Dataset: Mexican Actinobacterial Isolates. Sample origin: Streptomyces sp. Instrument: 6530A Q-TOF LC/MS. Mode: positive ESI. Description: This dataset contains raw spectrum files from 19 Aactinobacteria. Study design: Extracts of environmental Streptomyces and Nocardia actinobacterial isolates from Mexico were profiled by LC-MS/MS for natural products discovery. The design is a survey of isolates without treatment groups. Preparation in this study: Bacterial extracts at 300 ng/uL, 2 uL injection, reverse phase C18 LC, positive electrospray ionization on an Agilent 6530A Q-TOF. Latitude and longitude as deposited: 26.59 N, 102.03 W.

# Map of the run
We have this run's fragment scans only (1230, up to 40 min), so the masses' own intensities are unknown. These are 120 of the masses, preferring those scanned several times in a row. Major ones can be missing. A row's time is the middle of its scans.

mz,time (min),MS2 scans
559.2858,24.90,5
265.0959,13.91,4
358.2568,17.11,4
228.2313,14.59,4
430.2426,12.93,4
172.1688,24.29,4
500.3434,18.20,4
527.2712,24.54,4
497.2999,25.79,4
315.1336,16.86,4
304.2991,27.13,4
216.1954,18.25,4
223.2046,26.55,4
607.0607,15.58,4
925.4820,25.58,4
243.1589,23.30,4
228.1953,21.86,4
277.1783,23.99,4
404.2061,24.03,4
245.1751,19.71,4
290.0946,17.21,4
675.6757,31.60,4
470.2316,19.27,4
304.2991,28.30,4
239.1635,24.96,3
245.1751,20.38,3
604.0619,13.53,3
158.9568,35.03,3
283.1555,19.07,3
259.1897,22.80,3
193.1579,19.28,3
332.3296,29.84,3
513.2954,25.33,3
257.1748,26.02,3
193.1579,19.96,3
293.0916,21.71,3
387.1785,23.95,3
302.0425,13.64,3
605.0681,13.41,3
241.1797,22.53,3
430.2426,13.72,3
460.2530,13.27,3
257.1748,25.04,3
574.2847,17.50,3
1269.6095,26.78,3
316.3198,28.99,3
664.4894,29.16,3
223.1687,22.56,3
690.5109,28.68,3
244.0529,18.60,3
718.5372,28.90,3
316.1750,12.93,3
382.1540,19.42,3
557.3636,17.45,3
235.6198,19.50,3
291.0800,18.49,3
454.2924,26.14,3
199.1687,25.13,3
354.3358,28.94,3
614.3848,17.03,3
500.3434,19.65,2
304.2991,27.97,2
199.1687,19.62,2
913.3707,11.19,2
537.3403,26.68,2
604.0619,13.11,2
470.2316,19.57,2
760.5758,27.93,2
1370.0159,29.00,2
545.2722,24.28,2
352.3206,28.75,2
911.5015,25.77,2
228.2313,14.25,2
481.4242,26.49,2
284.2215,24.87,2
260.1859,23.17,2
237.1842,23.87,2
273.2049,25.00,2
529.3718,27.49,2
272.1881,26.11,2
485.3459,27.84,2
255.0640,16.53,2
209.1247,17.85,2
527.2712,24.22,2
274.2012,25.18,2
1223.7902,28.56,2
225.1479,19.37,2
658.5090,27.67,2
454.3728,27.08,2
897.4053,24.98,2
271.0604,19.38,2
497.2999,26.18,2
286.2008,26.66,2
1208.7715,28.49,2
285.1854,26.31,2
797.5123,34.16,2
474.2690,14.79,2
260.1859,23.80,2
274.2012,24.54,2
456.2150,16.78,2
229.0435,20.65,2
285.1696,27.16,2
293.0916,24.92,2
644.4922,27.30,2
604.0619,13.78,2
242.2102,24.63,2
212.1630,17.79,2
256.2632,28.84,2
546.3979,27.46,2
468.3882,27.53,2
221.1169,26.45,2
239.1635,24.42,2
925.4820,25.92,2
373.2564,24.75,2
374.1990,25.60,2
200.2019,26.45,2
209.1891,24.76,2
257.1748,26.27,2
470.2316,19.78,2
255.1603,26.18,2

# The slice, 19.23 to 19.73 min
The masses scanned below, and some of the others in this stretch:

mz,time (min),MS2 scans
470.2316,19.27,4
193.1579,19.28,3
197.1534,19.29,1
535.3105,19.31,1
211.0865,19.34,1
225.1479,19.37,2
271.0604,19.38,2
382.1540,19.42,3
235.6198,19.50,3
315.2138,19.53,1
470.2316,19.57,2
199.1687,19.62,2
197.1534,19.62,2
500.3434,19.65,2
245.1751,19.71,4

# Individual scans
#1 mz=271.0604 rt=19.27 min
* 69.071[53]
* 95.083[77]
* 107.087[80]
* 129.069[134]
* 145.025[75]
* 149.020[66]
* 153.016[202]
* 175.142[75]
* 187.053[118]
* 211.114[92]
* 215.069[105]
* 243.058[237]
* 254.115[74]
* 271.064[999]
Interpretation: By mass alone: 69.071 C5H9+. No formula scored well. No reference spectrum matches.

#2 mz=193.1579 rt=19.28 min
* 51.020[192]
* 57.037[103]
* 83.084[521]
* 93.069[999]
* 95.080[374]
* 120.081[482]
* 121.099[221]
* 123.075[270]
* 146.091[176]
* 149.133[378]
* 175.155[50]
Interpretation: By mass alone: 149.133 C11H17+, 83.084 C6H11+. No formula scored well. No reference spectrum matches.

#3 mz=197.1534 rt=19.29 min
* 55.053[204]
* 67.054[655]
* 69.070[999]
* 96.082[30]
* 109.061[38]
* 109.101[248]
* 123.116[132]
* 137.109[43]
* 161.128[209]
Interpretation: Likely formula C12H20O2 ([M+H]+, ion C12H21O2+). Estimated probability 0.80.
Peaks: m/z 123.116 C9H15+; m/z 109.101 C8H13+; m/z 69.070 C5H9+; m/z 67.054 C5H7+; m/z 55.053 C4H7+

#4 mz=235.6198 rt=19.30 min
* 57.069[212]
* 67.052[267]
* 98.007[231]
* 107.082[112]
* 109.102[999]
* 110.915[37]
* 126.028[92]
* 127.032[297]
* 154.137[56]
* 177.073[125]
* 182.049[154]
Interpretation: No formula scored well. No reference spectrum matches.

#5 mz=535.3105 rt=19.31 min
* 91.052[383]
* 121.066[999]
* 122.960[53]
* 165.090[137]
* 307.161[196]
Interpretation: [M+H]+ of C26H46O11; best candidate, uncertain: OCCOCCOCCOCCOCCOCCOCCOCCOCCOCCOc1ccccc1. This scan alone may not settle the call. Estimated probability 0.60.
Chance of each structure for C26H46O11 [M+H]+: OCCOCCOCCOCCOCCOCCOCCOCCOCCOCCOc1ccccc1: 60%; something else: 40%
Peaks: m/z 165.090 C10H13O2+; m/z 121.066 C8H9O+

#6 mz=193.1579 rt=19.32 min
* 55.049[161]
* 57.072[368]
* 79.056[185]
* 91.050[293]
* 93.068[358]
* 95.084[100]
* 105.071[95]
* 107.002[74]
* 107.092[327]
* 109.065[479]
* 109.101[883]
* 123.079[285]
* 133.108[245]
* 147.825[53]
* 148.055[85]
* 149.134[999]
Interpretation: Likely formula C13H20O ([M+H]+, ion C13H21O+). This scan alone may not settle the call. Estimated probability 0.83.
Chance of each structure for C13H20O [M+H]+: CC(=O)CCC1=C(C)C=CCC1(C)C: 35%; Edulan II, CC1CC=C2C(C)(C)CC=CC2(C)O1: 9%; CC=CC=C1C2(C)CCC(O2)C1(C)C: 7%; something else: 49%
Peaks: m/z 149.134 C11H17+; m/z 123.079 C8H11O+; m/z 109.101 C8H13+; m/z 109.065 C7H9O+; m/z 105.071 C8H9+; m/z 95.084 C7H11+; m/z 79.056 C6H7+

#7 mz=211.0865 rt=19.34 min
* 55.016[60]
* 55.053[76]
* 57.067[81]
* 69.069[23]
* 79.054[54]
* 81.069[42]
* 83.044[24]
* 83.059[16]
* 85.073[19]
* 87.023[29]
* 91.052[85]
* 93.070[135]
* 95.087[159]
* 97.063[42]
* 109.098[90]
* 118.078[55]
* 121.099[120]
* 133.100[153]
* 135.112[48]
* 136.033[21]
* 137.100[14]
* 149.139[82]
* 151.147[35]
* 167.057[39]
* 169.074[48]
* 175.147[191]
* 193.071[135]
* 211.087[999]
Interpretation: Ion formula C13H11N2O+; adduct and structure open. This scan alone may not settle the call.

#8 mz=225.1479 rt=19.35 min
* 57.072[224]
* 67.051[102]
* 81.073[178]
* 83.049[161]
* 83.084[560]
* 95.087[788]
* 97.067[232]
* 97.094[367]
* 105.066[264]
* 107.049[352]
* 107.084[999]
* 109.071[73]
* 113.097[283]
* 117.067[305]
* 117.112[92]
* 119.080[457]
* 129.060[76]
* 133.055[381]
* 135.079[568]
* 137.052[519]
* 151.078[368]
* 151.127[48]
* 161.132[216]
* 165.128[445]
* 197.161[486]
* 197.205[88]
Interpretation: Best ion formula, uncertain: C13H21O3+. Estimated probability 0.79.
Peaks: m/z 165.128 C11H17O+; m/z 161.132 C12H17+; m/z 135.079 C9H11O+; m/z 113.097 C7H13O+; m/z 107.084 C8H11+; m/z 107.049 C7H7O+; m/z 95.087 C7H11+; m/z 83.084 C6H11+; m/z 83.049 C5H7O+

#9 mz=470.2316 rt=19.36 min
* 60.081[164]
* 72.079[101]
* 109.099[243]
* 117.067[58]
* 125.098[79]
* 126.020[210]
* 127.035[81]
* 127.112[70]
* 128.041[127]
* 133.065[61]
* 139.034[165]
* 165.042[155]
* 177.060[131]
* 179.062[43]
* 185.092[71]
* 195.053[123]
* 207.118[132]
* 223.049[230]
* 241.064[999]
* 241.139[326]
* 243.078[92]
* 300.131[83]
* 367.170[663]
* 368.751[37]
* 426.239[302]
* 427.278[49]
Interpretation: Mass differences fit CO2 to 426.239. By mass alone: 72.079 C4H10N+, 60.081 C3H10N+. No formula scored well. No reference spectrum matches.

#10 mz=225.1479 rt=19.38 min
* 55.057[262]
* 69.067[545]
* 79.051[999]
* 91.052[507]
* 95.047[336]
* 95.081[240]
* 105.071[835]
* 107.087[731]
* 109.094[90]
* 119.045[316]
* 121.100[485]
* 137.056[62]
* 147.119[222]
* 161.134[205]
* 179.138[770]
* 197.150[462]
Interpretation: Ion formula C13H21O3+; adduct and structure open. Some main peaks are unassigned, so the spectrum may be mixed.

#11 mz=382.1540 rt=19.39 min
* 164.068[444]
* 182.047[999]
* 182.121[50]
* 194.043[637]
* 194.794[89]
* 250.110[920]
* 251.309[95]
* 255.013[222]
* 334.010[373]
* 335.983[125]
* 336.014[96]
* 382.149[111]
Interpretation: [M+H]+ of C16H23N5O4S; best candidate, uncertain: CSc1nc(NCC=C(C)C)c2ncn(C3OC(CO)C(O)C3O)c2n1. Estimated probability 0.63.
Chance of each structure for C16H23N5O4S [M+H]+: CSc1nc(NCC=C(C)C)c2ncn(C3OC(CO)C(O)C3O)c2n1: 63%; something else: 37%

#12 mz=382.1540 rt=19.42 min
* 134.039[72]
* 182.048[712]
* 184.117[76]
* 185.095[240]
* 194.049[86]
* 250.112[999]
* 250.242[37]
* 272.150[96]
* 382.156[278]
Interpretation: Likely formula C16H23N5O4S ([M+H]+, ion C16H24N5O4S+). Estimated probability 0.70.
Chance of each structure for C16H23N5O4S [M+H]+: CSc1nc(NCC=C(C)C)c2ncn(C3OC(CO)C(O)C3O)c2n1: 18%; C=C(C)CCNc1nc(SC)nc2c1ncn2C1OC(CO)C(O)C1O: 14%; CSc1nc(NC=CC(C)C)c2ncn(C3OC(CO)C(O)C3O)c2n1: 3%; something else: 65%
Peaks: m/z 382.156 C16H24N5O4S+ (precursor); m/z 272.150 C14H18N5O+; m/z 250.112 C11H16N5S+; m/z 185.095 C13H13O+; m/z 134.039 C3H8N3OS+

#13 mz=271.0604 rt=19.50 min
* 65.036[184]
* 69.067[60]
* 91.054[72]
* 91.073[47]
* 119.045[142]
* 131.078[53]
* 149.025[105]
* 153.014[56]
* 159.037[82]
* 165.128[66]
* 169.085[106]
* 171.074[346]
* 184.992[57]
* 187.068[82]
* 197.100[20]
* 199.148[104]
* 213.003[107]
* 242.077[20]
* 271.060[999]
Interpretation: Ion formula C15H11O5+; adduct and structure open. This scan alone may not settle the call. Some main peaks are unassigned, so the spectrum may be mixed.

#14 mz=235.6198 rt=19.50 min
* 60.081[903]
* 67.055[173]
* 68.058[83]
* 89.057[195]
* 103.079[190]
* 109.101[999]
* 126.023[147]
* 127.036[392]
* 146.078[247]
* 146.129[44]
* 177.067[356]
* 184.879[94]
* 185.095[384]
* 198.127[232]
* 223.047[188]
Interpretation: No formula scored well. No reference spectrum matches.

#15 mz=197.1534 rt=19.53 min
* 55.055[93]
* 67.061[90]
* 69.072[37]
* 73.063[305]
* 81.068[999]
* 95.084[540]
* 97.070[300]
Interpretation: Best ion formula, uncertain: C12H21O2+. Estimated probability 0.79.
Peaks: m/z 95.084 C7H11+; m/z 81.068 C6H9+; m/z 55.055 C4H7+

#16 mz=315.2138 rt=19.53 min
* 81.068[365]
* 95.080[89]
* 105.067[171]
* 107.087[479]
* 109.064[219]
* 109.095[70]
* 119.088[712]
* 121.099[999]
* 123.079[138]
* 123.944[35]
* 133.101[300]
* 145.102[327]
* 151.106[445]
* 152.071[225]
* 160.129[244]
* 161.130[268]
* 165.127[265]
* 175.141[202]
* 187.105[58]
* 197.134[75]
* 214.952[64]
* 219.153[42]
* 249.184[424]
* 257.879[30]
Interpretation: By mass alone: 151.106 C5H15N2O3+, 107.087 C8H11+. No formula scored well. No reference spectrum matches.

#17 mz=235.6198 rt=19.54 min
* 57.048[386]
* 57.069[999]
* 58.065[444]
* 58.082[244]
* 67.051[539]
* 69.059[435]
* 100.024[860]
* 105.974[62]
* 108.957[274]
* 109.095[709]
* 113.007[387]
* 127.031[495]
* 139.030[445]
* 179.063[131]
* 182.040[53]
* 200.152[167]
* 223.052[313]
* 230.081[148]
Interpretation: No formula scored well. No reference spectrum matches.

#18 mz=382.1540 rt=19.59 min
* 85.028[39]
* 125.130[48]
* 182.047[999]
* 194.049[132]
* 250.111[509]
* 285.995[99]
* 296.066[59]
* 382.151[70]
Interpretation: Likely formula C16H23N5O4S ([M+H]+, ion C16H24N5O4S+). Estimated probability 0.71.
Chance of each structure for C16H23N5O4S [M+H]+: CSc1nc(NCC=C(C)C)c2ncn(C3OC(CO)C(O)C3O)c2n1: 18%; C=C(C)CCNc1nc(SC)nc2c1ncn2C1OC(CO)C(O)C1O: 14%; CSc1nc(NC=CC(C)C)c2ncn(C3OC(CO)C(O)C3O)c2n1: 3%; something else: 65%

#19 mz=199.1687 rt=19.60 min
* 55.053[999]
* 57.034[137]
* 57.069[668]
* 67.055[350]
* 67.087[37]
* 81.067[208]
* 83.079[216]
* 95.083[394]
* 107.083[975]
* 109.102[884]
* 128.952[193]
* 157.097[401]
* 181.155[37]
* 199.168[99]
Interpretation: Likely formula C12H22O2 ([M+H]+, ion C12H23O2+). Estimated probability 0.74.
Peaks: m/z 199.168 C12H23O2+ (precursor); m/z 109.102 C8H13+; m/z 67.055 C5H7+; m/z 57.069 C4H9+; m/z 57.034 C3H5O+; m/z 55.053 C4H7+

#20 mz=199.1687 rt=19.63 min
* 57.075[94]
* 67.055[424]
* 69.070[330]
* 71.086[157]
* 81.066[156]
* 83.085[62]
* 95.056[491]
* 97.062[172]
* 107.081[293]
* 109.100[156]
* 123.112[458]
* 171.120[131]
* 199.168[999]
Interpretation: Likely formula C12H22O2 ([M+H]+, ion C12H23O2+).

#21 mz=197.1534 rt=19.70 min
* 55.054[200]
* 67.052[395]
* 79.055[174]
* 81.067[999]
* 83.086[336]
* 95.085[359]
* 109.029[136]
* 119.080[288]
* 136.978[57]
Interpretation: Ion formula C12H21O2+; adduct and structure open. This scan alone may not settle the call. Some main peaks are unassigned, so the spectrum may be mixed.

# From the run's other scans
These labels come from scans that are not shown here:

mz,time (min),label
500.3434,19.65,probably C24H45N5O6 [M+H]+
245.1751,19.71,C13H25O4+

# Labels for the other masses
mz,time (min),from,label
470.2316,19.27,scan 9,unassigned
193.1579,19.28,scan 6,probably C13H20O [M+H]+
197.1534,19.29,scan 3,probably C12H20O2 [M+H]+
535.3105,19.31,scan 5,"tentatively OCCOCCOCCOCCOCCOCCOCCOCCOCCOCCOc1ccccc1, C26H46O11 [M+H]+, usually a lab contaminant"
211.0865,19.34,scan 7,probably C13H11N2O+
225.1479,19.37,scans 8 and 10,tentatively C13H21O3+
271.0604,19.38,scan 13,probably C15H11O5+ (the spectrum may be mixed)
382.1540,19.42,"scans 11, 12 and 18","tentatively CSc1nc(NCC=C(C)C)c2ncn(C3OC(CO)C(O)C3O)c2n1, C16H23N5O4S [M+H]+"
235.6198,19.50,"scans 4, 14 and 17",unassigned
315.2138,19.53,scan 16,unassigned
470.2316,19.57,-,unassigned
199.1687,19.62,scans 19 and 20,probably C12H22O2 [M+H]+
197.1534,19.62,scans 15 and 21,tentatively C12H21O2+